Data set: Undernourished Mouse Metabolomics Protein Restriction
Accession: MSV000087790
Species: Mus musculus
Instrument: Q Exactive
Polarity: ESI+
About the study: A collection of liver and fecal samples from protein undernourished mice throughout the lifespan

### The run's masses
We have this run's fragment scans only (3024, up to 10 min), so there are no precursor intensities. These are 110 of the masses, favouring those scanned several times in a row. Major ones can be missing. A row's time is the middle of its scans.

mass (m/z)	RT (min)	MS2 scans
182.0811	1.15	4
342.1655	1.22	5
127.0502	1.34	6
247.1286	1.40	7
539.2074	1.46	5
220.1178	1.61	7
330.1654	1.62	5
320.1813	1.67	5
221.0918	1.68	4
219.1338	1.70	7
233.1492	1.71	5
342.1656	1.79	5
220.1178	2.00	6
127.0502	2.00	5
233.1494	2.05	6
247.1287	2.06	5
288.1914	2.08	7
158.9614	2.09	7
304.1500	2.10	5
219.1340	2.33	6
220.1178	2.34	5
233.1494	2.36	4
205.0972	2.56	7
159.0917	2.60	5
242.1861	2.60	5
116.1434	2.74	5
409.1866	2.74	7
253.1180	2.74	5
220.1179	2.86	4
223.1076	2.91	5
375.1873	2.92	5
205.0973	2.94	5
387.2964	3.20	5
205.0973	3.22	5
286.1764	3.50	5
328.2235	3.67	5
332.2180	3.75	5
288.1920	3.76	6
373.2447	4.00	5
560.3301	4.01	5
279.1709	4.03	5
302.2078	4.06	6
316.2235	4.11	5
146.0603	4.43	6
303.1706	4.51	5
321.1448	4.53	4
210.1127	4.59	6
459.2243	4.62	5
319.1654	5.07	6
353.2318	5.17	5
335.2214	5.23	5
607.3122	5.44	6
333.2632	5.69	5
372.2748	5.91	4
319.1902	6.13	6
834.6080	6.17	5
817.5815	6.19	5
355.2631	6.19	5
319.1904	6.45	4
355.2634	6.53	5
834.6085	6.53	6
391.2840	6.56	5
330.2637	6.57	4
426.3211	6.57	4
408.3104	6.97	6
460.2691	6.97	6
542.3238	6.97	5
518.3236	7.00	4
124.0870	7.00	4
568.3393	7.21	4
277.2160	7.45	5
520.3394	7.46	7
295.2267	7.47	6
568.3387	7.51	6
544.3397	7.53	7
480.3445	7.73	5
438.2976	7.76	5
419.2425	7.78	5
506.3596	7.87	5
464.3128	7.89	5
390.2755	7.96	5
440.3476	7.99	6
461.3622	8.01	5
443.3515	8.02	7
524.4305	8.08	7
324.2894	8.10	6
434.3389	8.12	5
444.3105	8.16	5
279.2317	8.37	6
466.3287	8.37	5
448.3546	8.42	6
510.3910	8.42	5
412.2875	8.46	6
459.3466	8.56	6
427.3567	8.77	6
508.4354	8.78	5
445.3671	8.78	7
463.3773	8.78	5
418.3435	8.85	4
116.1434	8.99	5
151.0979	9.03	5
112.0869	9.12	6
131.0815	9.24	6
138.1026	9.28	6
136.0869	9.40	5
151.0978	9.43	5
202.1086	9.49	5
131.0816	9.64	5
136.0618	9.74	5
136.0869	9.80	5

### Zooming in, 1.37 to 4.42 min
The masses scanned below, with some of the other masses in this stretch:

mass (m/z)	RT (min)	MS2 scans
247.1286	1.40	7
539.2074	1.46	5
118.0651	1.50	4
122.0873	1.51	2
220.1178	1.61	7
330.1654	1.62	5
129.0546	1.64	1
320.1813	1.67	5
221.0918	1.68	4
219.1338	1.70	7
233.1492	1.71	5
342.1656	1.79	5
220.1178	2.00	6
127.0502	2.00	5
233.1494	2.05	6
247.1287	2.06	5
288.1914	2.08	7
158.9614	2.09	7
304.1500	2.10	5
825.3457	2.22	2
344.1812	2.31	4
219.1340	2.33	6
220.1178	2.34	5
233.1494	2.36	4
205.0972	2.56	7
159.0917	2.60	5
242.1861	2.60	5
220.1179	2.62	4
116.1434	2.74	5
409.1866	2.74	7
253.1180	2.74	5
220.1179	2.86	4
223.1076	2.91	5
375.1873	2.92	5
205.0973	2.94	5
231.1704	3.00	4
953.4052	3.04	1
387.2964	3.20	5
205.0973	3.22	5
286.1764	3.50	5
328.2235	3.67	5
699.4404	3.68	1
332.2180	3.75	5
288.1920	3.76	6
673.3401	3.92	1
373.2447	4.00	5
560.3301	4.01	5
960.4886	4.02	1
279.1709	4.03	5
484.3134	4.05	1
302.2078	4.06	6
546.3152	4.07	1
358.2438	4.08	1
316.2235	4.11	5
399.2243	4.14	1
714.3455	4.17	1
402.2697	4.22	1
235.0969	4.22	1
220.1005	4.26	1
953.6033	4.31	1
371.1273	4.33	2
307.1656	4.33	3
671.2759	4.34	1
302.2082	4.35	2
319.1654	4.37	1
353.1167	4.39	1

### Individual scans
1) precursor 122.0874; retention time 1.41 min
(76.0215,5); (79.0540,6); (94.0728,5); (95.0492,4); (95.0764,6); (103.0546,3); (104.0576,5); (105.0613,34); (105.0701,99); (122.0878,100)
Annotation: Neutral losses: NH3 to 105.0613.

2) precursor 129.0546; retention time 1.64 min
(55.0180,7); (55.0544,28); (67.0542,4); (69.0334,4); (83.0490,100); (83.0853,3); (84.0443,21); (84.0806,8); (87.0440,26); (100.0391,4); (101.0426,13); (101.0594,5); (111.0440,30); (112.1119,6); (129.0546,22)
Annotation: C6H9O3+; most likely C6H8O3 as [M+H]+. No structure assigned. (p = 0.74).
Annotated peaks: m/z 55.0180 C3H3O+ (C3H6O2 lost); m/z 55.0544 C4H7+ (C2H2O3 lost); m/z 67.0542 C5H7+ (CH2O3 lost); m/z 83.0490 C5H7O+ (CH2O2 lost); m/z 87.0440 C4H7O2+ (C2H2O lost); m/z 101.0594 C5H9O2+ (CO lost); m/z 111.0440 C6H7O2+ (H2O lost); m/z 129.0546 precursor

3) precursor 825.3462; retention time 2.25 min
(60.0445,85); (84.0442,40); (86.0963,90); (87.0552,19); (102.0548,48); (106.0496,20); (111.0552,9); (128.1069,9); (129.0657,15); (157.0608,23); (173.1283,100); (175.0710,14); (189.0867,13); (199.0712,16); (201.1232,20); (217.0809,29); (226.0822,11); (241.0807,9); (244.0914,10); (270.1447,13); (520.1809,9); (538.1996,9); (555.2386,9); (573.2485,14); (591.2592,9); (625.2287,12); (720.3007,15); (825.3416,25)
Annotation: Ion formula probably C31H53N8O18+. (p = 0.65).
Annotated peaks: m/z 60.0445 C2H6NO+; m/z 84.0442 C4H6NO+; m/z 86.0963 C5H12N+; m/z 87.0552 C3H7N2O+; m/z 102.0548 C4H8NO2+; m/z 106.0496 C3H8NO3+; m/z 111.0552 C5H7N2O+; m/z 128.1069 C7H14NO+; m/z 129.0657 C5H9N2O2+; m/z 157.0608 C6H9N2O3+; m/z 173.1283 C8H17N2O2+; m/z 175.0710 C6H11N2O4+; m/z 189.0867 C7H13N2O4+; m/z 199.0712 C8H11N2O4+; m/z 201.1232 C9H17N2O3+; m/z 217.0809 C8H13N2O5+; m/z 226.0822 C9H12N3O4+; m/z 241.0807 C10H13N2O5+; m/z 244.0914 C7H12N6O4+•; m/z 270.1447 C12H20N3O4+; m/z 538.1996 C19H32N5O13+; m/z 720.3007 C25H48N6O18+•; m/z 825.3416 precursor

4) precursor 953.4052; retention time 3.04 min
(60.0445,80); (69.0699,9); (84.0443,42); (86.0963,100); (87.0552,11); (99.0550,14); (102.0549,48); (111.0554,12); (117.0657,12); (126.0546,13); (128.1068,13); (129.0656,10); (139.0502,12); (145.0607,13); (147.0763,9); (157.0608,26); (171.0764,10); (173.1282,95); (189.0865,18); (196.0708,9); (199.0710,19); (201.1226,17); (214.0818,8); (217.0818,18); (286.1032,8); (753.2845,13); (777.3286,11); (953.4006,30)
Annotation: Low-mass fragments fit 173.1282 C8H17N2O2+, 171.0764 C7H11N2O3+, 157.0608 C6H9N2O3+, 147.0763 C5H11N2O3+, 145.0607 C5H9N2O3+, 139.0502 C6H7N2O2+, 129.0656 C5H9N2O2+, 128.1068 C7H14NO+, 126.0546 C6H8NO2+, 117.0657 C4H9N2O2+, 111.0554 C5H7N2O+, 102.0549 C4H8NO2+, 99.0550 C4H7N2O+, 87.0552 C3H7N2O+, 86.0963 C5H12N+, 84.0443 C4H6NO+, 69.0699 C5H9+, 60.0445 C2H6NO+. Commonly read as 86.0963 (leucine or isoleucine immonium), 84.0443 (glutamate or glutamine fragment), though other structures fit.

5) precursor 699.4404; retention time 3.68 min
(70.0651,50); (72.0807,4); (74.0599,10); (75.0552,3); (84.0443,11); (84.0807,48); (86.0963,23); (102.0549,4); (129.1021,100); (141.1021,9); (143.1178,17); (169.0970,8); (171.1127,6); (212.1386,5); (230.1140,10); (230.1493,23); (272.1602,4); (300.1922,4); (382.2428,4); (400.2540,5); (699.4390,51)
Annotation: Low-mass fragments fit 171.1127 C8H15N2O2+, 169.0970 C8H13N2O2+, 143.1178 C7H15N2O+, 141.1021 C7H13N2O+, 129.1021 C6H13N2O+, 86.0963 C5H12N+, 84.0807 C5H10N+, 84.0443 C4H6NO+, 74.0599 C3H8NO+, 70.0651 C4H8N+. Commonly read as 86.0963 (leucine or isoleucine immonium), 84.0807 (lysine or pipecolate immonium), 70.0651 (proline immonium), though other structures fit.

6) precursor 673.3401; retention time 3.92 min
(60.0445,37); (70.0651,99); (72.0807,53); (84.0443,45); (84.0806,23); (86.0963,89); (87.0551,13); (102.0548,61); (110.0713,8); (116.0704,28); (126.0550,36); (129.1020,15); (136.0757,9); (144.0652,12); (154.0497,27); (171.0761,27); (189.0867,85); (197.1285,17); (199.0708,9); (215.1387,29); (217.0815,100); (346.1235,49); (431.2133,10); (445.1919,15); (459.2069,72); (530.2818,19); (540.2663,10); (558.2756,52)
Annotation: C29H49N6O12+; most likely C29H48N6O12 as [M+H]+. No structure assigned. (p = 0.99).
Annotated peaks: m/z 60.0445 C2H6NO+; m/z 70.0651 C4H8N+; m/z 72.0807 C4H10N+; m/z 84.0443 C4H6NO+; m/z 84.0806 C5H10N+; m/z 86.0963 C5H12N+; m/z 87.0551 C3H7N2O+; m/z 102.0548 C4H8NO2+; m/z 110.0713 C5H8N3+; m/z 116.0704 C5H10NO2+; m/z 126.0550 C6H8NO2+; m/z 129.1020 C6H13N2O+; m/z 136.0757 C8H10NO+; m/z 144.0652 C6H10NO3+; m/z 154.0497 C7H8NO3+; m/z 171.0761 C7H11N2O3+; m/z 189.0867 C7H13N2O4+; m/z 197.1285 C10H17N2O2+; m/z 199.0708 C8H11N2O4+; m/z 215.1387 C10H19N2O3+; m/z 217.0815 C8H13N2O5+; m/z 445.1919 C18H29N4O9+; m/z 459.2069 C19H31N4O9+; m/z 530.2818 C23H40N5O9+ (C6H9NO3 lost); m/z 540.2663 C24H38N5O9+ (C5H11NO3 lost); m/z 558.2756 C24H40N5O10+ (C5H9NO2 lost)

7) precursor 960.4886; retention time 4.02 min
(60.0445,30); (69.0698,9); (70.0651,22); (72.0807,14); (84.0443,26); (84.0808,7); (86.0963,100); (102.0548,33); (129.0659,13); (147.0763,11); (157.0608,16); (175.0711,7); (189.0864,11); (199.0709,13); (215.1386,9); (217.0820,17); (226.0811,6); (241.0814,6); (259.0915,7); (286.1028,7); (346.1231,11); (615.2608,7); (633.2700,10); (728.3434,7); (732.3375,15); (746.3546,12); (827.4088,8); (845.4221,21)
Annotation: C41H70N9O17+; most likely C41H69N9O17 as [M+H]+. No structure assigned. (p = 0.91).
Annotated peaks: m/z 60.0445 C2H6NO+; m/z 69.0698 C5H9+; m/z 70.0651 C4H8N+; m/z 72.0807 C4H10N+; m/z 84.0443 C4H6NO+; m/z 84.0808 C5H10N+; m/z 86.0963 C5H12N+; m/z 102.0548 C4H8NO2+; m/z 129.0659 C5H9N2O2+; m/z 147.0763 C5H11N2O3+; m/z 157.0608 C6H9N2O3+; m/z 175.0711 C6H11N2O4+; m/z 189.0864 C7H13N2O4+; m/z 199.0709 C8H11N2O4+; m/z 215.1386 C10H19N2O3+; m/z 217.0820 C8H13N2O5+; m/z 226.0811 C9H12N3O4+; m/z 241.0814 C10H13N2O5+; m/z 259.0915 C10H15N2O6+; m/z 286.1028 C11H16N3O6+; m/z 845.4221 C36H61N8O15+ (C5H9NO2 lost)

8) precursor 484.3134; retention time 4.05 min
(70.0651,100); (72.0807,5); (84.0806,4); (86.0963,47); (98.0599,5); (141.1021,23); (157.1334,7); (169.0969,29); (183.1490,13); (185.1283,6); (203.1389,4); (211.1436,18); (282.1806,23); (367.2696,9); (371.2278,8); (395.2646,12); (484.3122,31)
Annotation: C23H42N5O6+; most likely C23H41N5O6 as [M+H]+. No structure assigned. (p = 0.99). Likely class: Polypeptides.
Chance of each structure for C23H41N5O6 [M+H]+: CCC(C)C(N)C(=O)N1CCCC1C(=O)NC(C)C(=O)NC(C(=O)NC(C)C(=O)O)C(C)CC (in silico): 0.09; CCC(C)C(NC(=O)C(C)NC(=O)C1CCCN1C(=O)C(N)CC(C)C)C(=O)NC(C)C(=O)O (in silico): 0.03; something else: 0.88
Annotated peaks: m/z 70.0651 C4H8N+; m/z 72.0807 C4H10N+; m/z 86.0963 C5H12N+; m/z 98.0599 C5H8NO+; m/z 141.1021 C7H13N2O+; m/z 157.1334 C8H17N2O+; m/z 169.0969 C8H13N2O2+; m/z 183.1490 C10H19N2O+; m/z 185.1283 C9H17N2O2+; m/z 211.1436 C11H19N2O2+; m/z 282.1806 C14H24N3O3+; m/z 367.2696 C19H35N4O3+ (C4H7NO3 lost); m/z 371.2278 C17H31N4O5+ (C6H11NO lost); m/z 395.2646 C20H35N4O4+ (C3H7NO2 lost); m/z 484.3122 precursor

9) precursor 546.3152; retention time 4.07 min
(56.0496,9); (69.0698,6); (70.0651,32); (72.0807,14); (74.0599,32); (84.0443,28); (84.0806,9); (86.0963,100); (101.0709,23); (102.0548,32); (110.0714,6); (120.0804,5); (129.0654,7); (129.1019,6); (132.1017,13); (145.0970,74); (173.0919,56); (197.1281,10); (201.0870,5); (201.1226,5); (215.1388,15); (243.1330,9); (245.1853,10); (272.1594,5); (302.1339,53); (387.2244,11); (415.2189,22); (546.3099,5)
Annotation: C24H44N5O9+; most likely C24H43N5O9 as [M+H]+. No structure assigned. (p = 0.91). Likely class: Carboxylic acids and derivatives.
Annotated peaks: m/z 56.0496 C3H6N+; m/z 69.0698 C5H9+; m/z 70.0651 C4H8N+; m/z 72.0807 C4H10N+; m/z 74.0599 C3H8NO+; m/z 84.0443 C4H6NO+; m/z 84.0806 C5H10N+; m/z 86.0963 C5H12N+; m/z 101.0709 C4H9N2O+; m/z 102.0548 C4H8NO2+; m/z 110.0714 C5H8N3+; m/z 120.0804 C8H10N+; m/z 129.0654 C5H9N2O2+; m/z 129.1019 C6H13N2O+; m/z 132.1017 C6H14NO2+; m/z 145.0970 C6H13N2O2+; m/z 173.0919 C7H13N2O3+; m/z 197.1281 C10H17N2O2+; m/z 201.0870 C8H13N2O4+; m/z 201.1226 C9H17N2O3+; m/z 215.1388 C10H19N2O3+; m/z 243.1330 C11H19N2O4+; m/z 245.1853 C12H25N2O3+; m/z 272.1594 C12H22N3O4+; m/z 302.1339 C12H20N3O6+; m/z 387.2244 C17H31N4O6+ (C7H13NO3 lost); m/z 415.2189 C18H31N4O7+ (C6H13NO2 lost); m/z 546.3099 precursor

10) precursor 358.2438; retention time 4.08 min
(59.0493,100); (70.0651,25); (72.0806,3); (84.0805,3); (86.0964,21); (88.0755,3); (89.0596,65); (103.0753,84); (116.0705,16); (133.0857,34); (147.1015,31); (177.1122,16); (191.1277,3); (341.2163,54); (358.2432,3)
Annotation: Composition C15H36NO8+; not identified further. (p = 1.00). Likely class: Organooxygen compounds.
Annotated peaks: m/z 59.0493 C3H7O+; m/z 89.0596 C4H9O2+; m/z 103.0753 C5H11O2+; m/z 133.0857 C6H13O3+; m/z 147.1015 C7H15O3+; m/z 177.1122 C8H17O4+; m/z 341.2163 C15H33O8+ (NH3 lost); m/z 358.2432 precursor

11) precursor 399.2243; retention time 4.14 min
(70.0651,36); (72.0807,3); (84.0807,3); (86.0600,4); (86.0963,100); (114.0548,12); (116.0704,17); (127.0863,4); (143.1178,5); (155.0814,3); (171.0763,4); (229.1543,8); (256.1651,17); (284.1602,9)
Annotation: C18H31N4O6+; most likely C18H30N4O6 as [M+H]+. No structure assigned. (p = 0.99).
Annotated peaks: m/z 70.0651 C4H8N+; m/z 86.0600 C4H8NO+; m/z 86.0963 C5H12N+; m/z 114.0548 C5H8NO2+; m/z 116.0704 C5H10NO2+; m/z 143.1178 C7H15N2O+; m/z 229.1543 C11H21N2O3+ (C7H10N2O3 lost); m/z 256.1651 C12H22N3O3+ (C6H9NO3 lost); m/z 284.1602 C13H22N3O4+ (C5H9NO2 lost)

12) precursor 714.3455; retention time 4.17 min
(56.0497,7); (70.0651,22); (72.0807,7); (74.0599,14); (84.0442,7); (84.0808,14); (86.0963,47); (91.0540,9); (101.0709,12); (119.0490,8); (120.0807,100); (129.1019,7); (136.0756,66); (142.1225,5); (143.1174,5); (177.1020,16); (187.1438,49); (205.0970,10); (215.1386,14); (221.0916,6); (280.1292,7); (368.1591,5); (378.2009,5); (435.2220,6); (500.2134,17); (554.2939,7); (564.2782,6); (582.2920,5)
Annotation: C34H48N7O10+; most likely C34H47N7O10 as [M+H]+. No structure assigned. (p = 0.98).
Chance of each structure for C34H47N7O10 [M+H]+: CC(C)CC(NC(=O)C(N)C(C)O)C(=O)NC(Cc1ccc(O)cc1)C(=O)NCC(=O)NC(Cc1ccccc1)C(=O)NC(CC(N)=O)C(=O)O (in silico): 0.17; something else: 0.83
Annotated peaks: m/z 56.0497 C3H6N+; m/z 70.0651 C4H8N+; m/z 72.0807 C4H10N+; m/z 74.0599 C3H8NO+; m/z 84.0442 C4H6NO+; m/z 84.0808 C5H10N+; m/z 86.0963 C5H12N+; m/z 91.0540 C7H7+; m/z 101.0709 C4H9N2O+; m/z 119.0490 C8H7O+; m/z 120.0807 C8H10N+; m/z 129.1019 C6H13N2O+; m/z 136.0756 C8H10NO+; m/z 142.1225 C8H16NO+; m/z 143.1174 C7H15N2O+; m/z 177.1020 C10H13N2O+; m/z 187.1438 C9H19N2O2+; m/z 205.0970 C11H13N2O2+; m/z 215.1386 C10H19N2O3+; m/z 221.0916 C11H13N2O3+; m/z 368.1591 C20H22N3O4+; m/z 378.2009 C19H28N3O5+; m/z 500.2134 C24H30N5O7+; m/z 582.2920 C30H40N5O7+ (C4H8N2O3 lost)

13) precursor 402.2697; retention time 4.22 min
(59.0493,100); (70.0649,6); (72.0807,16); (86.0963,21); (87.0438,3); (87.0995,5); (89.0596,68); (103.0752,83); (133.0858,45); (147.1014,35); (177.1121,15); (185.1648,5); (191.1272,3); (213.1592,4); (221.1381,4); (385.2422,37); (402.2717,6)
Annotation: Composition C17H40NO9+; not identified further. (p = 1.00). Likely class: Organooxygen compounds.
Annotated peaks: m/z 59.0493 C3H7O+; m/z 89.0596 C4H9O2+; m/z 103.0752 C5H11O2+; m/z 133.0858 C6H13O3+; m/z 147.1014 C7H15O3+; m/z 177.1121 C8H17O4+; m/z 385.2422 C17H37O9+ (NH3 lost); m/z 402.2717 precursor

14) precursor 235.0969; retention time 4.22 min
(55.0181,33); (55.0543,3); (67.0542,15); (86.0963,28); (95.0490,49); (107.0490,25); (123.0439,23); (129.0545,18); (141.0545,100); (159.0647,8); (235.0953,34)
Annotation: Precursor ion composition C13H15O4+; no structure assigned.
Annotated peaks: m/z 55.0181 C3H3O+ (C10H12O3 lost); m/z 67.0542 C5H7+ (C8H8O4 lost); m/z 95.0490 C6H7O+ (C7H8O3 lost); m/z 107.0490 C7H7O+ (C6H8O3 lost); m/z 123.0439 C7H7O2+ (C6H8O2 lost); m/z 129.0545 C6H9O3+ (C7H6O lost); m/z 141.0545 C7H9O3+ (C6H6O lost); m/z 159.0647 C7H11O4+ (C6H4 lost); m/z 235.0953 precursor

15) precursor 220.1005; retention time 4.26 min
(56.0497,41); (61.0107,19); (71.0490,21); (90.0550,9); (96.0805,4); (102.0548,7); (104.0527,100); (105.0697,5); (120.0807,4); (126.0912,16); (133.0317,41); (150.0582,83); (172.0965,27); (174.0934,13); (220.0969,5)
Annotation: C9H17NO3S, seen as [M+H]+. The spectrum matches Met-C4:0, CCCC(=O)NC(CCSC)C(=O)O (MSI level 2). Isomers are not excluded.
Annotated peaks: m/z 56.0497 C3H6N+ (C6H12O3S lost); m/z 61.0107 C2H5S+ (C7H13NO3 lost); m/z 71.0490 C4H7O+ (C5H11NO2S lost); m/z 96.0805 C6H10N+ (C3H8O3S lost); m/z 102.0548 C4H8NO2+ (C5H10OS lost); m/z 104.0527 C4H10NS+ (C5H8O3 lost); m/z 126.0912 C7H12NO+ (C2H6O2S lost); m/z 133.0317 C5H9O2S+ (C4H9NO lost); m/z 150.0582 C5H12NO2S+ (C4H6O lost); m/z 172.0965 C8H14NO3+ (CH4S lost)

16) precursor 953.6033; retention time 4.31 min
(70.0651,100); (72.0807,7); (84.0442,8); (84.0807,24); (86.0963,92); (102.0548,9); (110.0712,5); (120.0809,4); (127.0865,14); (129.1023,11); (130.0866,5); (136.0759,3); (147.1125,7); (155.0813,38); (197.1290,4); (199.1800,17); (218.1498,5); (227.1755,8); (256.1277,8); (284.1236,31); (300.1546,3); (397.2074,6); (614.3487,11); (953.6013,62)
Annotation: C45H81N10O12+; most likely C45H80N10O12 as [M+H]+. No structure assigned. (p = 0.88).
Annotated peaks: m/z 70.0651 C4H8N+; m/z 72.0807 C4H10N+; m/z 84.0442 C4H6NO+; m/z 84.0807 C5H10N+; m/z 86.0963 C5H12N+; m/z 102.0548 C4H8NO2+; m/z 110.0712 C5H8N3+; m/z 127.0865 C6H11N2O+; m/z 129.1023 C6H13N2O+; m/z 130.0866 C6H12NO2+; m/z 147.1125 C6H15N2O2+; m/z 155.0813 C7H11N2O2+; m/z 197.1290 C10H17N2O2+; m/z 199.1800 C11H23N2O+; m/z 218.1498 C9H20N3O3+; m/z 227.1755 C12H23N2O2+; m/z 284.1236 C12H18N3O5+; m/z 953.6013 precursor

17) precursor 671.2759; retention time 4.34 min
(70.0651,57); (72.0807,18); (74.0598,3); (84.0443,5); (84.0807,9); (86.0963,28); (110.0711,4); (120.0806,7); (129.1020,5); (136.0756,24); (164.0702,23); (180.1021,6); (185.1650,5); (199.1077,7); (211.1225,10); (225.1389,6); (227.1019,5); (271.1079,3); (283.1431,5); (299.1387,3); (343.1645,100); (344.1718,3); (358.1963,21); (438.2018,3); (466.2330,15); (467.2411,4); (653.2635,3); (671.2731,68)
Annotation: Low-mass fragments fit 136.0756 C8H10NO+, 120.0806 C8H10N+, 86.0963 C5H12N+, 84.0807 C5H10N+, 72.0807 C4H10N+, 70.0651 C4H8N+. Commonly read as 136.0756 (tyrosine immonium), 86.0963 (leucine or isoleucine immonium), 70.0651 (proline immonium), though other structures fit. Candidate ion formulas, none certain: C29H43N4O14+, score 0.37.

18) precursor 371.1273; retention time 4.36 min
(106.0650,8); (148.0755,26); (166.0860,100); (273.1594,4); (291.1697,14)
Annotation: Composition C16H23N2O6S+; not identified further. Another ion of the same compound would help confirm this. (p = 0.91).
Annotated peaks: m/z 106.0650 C7H8N+; m/z 148.0755 C9H10NO+; m/z 166.0860 C9H12NO2+; m/z 273.1594 C16H21N2O2+ (H2O4S lost); m/z 291.1697 C16H23N2O3+ (SO3 lost)

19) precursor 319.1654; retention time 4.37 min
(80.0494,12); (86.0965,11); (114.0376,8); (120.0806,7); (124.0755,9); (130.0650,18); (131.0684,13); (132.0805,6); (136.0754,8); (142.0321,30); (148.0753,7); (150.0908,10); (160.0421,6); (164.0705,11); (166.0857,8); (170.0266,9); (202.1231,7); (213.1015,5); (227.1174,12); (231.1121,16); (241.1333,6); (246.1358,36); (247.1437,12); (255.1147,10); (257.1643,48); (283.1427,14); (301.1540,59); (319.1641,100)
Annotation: C17H23N2O4+; most likely C17H22N2O4 as [M+H]+. No structure assigned. (p = 0.80).
Chance of each structure for C17H22N2O4 [M+H]+: CCc1c(Cc2[nH]c(C(=O)O)c(C)c2CC)[nH]c(C(=O)O)c1C: 0.23; Cc1[nH]c(C(=O)O)c(C)c1CCCc1c(C)[nH]c(C(=O)O)c1C: 0.04; CN1C(=O)COCC1C(O)c1ccc(NC(=O)C2CCC2)cc1: 0.03; something else: 0.70
Annotated peaks: m/z 80.0494 C5H6N+; m/z 86.0965 C5H12N+; m/z 120.0806 C8H10N+ (C9H13NO4 lost); m/z 124.0755 C7H10NO+ (C10H13NO3 lost); m/z 130.0650 C9H8N+ (C8H15NO4 lost); m/z 132.0805 C9H10N+ (C8H13NO4 lost); m/z 136.0754 C8H10NO+ (C9H13NO3 lost); m/z 148.0753 C9H10NO+ (C8H13NO3 lost); m/z 150.0908 C9H12NO+ (C8H11NO3 lost); m/z 164.0705 C9H10NO2+ (C8H13NO2 lost); m/z 166.0857 C9H12NO2+ (C8H11NO2 lost); m/z 202.1231 C13H16NO+ (C4H7NO3 lost); m/z 213.1015 C13H13N2O+ (C4H10O3 lost); m/z 227.1174 C14H15N2O+ (C3H8O3 lost); m/z 231.1121 C13H15N2O2+ (C4H8O2 lost); m/z 241.1333 C15H17N2O+ (C2H6O3 lost); m/z 246.1358 C14H18N2O2+•; m/z 247.1437 C14H19N2O2+ (C3H4O2 lost); m/z 257.1643 C16H21N2O+ (CH2O3 lost); m/z 283.1427 C17H19N2O2+ (2 H2O lost); m/z 301.1540 C17H21N2O3+ (H2O lost); m/z 319.1641 precursor

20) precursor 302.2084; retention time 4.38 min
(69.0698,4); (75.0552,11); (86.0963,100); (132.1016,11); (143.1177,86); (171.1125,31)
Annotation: C14H28N3O4+; most likely C14H27N3O4 as [M+H]+. No structure assigned. (p = 0.99).
Chance of each structure for C14H27N3O4 [M+H]+: Gly-Ile-Ile, CCC(C)C(NC(=O)C(NC(=O)CN)C(C)CC)C(=O)O: 0.17; Gly-Leu-Ile, CCC(C)C(NC(=O)C(CC(C)C)NC(=O)CN)C(=O)O: 0.05; Gly-Ile-Leu, CCC(C)C(NC(=O)CN)C(=O)NC(CC(C)C)C(=O)O: 0.04; something else: 0.74
Annotated peaks: m/z 69.0698 C5H9+; m/z 75.0552 C2H7N2O+; m/z 86.0963 C5H12N+; m/z 132.1016 C6H14NO2+ (C8H14N2O2 lost); m/z 143.1177 C7H15N2O+ (C7H13NO3 lost); m/z 171.1125 C8H15N2O2+ (C6H13NO2 lost)

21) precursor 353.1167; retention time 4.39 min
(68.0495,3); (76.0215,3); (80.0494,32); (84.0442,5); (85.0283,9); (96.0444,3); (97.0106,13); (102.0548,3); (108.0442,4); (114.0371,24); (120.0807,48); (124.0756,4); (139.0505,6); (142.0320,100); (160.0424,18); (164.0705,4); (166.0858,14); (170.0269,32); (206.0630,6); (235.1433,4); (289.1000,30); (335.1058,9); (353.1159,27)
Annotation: Composition C16H21N2O5S+; not identified further. (p = 0.95). Likely class: Carboxylic acids and derivatives.
Chance of each structure for C16H22N2O6S [M+H-H2O]+: O=C(O)CCC(O)NC(CS)C(=O)NC(Cc1ccccc1)C(=O)O (in silico): 0.13; something else: 0.87
Annotated peaks: m/z 80.0494 C5H6N+; m/z 84.0442 C4H6NO+; m/z 85.0283 C4H5O2+; m/z 97.0106 C5H5S+; m/z 114.0371 C5H8NS+; m/z 120.0807 C8H10N+; m/z 124.0756 C7H10NO+; m/z 139.0505 C6H7N2O2+; m/z 142.0320 C6H8NOS+; m/z 160.0424 C6H10NO2S+ (C10H11NO3 lost); m/z 166.0858 C9H12NO2+ (C7H9NO3S lost); m/z 170.0269 C7H8NO2S+ (C9H13NO3 lost); m/z 206.0630 C11H12NOS+ (C5H9NO4 lost); m/z 289.1000 C15H17N2O2S+ (CH2O2 + H2O lost); m/z 335.1058 C16H19N2O4S+ (H2O lost); m/z 353.1159 precursor

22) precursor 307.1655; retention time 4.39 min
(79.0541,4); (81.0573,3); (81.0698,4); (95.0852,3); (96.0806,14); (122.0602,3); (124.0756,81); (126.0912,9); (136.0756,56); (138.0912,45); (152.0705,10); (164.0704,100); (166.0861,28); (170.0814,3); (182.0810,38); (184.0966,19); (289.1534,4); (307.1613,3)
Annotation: Ion formula probably C16H23N2O4+. (p = 0.72).
Annotated peaks: m/z 79.0541 C6H7+; m/z 81.0698 C6H9+; m/z 96.0806 C6H10N+; m/z 124.0756 C7H10NO+ (C9H13NO3 lost); m/z 126.0912 C7H12NO+ (C9H11NO3 lost); m/z 136.0756 C8H10NO+ (C8H13NO3 lost); m/z 138.0912 C8H12NO+ (C8H11NO3 lost); m/z 152.0705 C8H10NO2+ (C8H13NO2 lost); m/z 164.0704 C9H10NO2+ (C7H13NO2 lost); m/z 166.0861 C9H12NO2+ (C7H11NO2 lost); m/z 182.0810 C9H12NO3+ (C7H11NO lost); m/z 184.0966 C9H14NO3+ (C7H9NO lost); m/z 289.1534 C16H21N2O3+ (H2O lost); m/z 307.1613 precursor

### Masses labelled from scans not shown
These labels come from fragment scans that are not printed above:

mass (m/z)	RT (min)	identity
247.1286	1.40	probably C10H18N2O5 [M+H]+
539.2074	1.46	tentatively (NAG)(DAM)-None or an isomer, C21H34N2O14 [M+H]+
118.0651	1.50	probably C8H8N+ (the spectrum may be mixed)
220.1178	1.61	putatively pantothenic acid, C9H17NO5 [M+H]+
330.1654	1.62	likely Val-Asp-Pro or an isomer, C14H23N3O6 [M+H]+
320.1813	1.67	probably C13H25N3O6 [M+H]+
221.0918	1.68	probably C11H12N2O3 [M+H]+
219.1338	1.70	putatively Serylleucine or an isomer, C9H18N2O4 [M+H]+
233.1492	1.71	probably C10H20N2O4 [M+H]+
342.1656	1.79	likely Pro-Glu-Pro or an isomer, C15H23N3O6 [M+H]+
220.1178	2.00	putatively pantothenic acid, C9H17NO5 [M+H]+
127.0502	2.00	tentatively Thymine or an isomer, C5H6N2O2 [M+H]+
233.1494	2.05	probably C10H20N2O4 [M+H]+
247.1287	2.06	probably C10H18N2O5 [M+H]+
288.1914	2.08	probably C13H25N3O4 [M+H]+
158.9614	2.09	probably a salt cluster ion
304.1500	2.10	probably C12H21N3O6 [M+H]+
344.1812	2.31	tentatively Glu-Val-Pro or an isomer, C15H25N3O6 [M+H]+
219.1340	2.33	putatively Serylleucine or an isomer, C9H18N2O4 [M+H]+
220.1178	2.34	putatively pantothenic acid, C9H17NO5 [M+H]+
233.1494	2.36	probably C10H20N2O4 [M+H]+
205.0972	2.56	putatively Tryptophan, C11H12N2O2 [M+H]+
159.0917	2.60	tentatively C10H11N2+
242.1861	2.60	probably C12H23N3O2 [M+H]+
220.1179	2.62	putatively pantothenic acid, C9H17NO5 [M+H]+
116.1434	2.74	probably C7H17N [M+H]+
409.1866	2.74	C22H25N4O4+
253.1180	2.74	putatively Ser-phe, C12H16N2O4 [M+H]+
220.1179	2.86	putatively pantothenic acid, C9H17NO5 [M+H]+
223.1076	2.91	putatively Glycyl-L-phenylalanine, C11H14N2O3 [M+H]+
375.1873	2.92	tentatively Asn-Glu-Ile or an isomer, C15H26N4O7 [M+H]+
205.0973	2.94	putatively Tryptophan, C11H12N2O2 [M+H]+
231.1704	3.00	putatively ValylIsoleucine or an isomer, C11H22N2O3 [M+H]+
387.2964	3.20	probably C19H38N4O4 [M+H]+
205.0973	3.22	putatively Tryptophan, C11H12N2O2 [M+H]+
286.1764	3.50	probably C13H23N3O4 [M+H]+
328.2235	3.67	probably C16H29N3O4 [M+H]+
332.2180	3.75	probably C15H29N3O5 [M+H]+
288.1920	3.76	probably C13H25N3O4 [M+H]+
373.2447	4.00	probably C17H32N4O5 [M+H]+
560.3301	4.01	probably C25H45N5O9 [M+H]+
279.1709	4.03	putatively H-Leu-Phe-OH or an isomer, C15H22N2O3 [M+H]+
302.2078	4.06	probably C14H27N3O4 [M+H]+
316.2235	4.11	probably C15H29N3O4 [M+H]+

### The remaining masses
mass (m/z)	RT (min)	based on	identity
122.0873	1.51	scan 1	unknown
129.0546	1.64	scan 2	probably C6H8O3 [M+H]+
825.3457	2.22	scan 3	tentatively C31H53N8O18+
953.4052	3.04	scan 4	unknown
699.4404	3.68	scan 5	unknown
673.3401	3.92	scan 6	probably C29H48N6O12 [M+H]+
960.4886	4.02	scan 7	probably C41H69N9O17 [M+H]+
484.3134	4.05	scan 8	probably C23H41N5O6 [M+H]+
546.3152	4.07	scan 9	probably C24H43N5O9 [M+H]+
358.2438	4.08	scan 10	C15H36NO8+, in a PEG-type series, so probably a contaminant
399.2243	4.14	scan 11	probably C18H30N4O6 [M+H]+
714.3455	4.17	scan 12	probably C34H47N7O10 [M+H]+
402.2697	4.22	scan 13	C17H40NO9+, in a PEG-type series, so probably a contaminant
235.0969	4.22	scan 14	C13H15O4+
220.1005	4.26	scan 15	putatively Met-C4:0, C9H17NO3S [M+H]+
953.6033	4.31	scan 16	probably C45H80N10O12 [M+H]+
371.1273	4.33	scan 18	probably C16H23N2O6S+
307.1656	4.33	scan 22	tentatively C16H23N2O4+
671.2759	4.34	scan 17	unknown
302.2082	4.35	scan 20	probably C14H27N3O4 [M+H]+
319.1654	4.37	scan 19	probably C17H22N2O4 [M+H]+
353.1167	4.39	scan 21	C16H21N2O5S+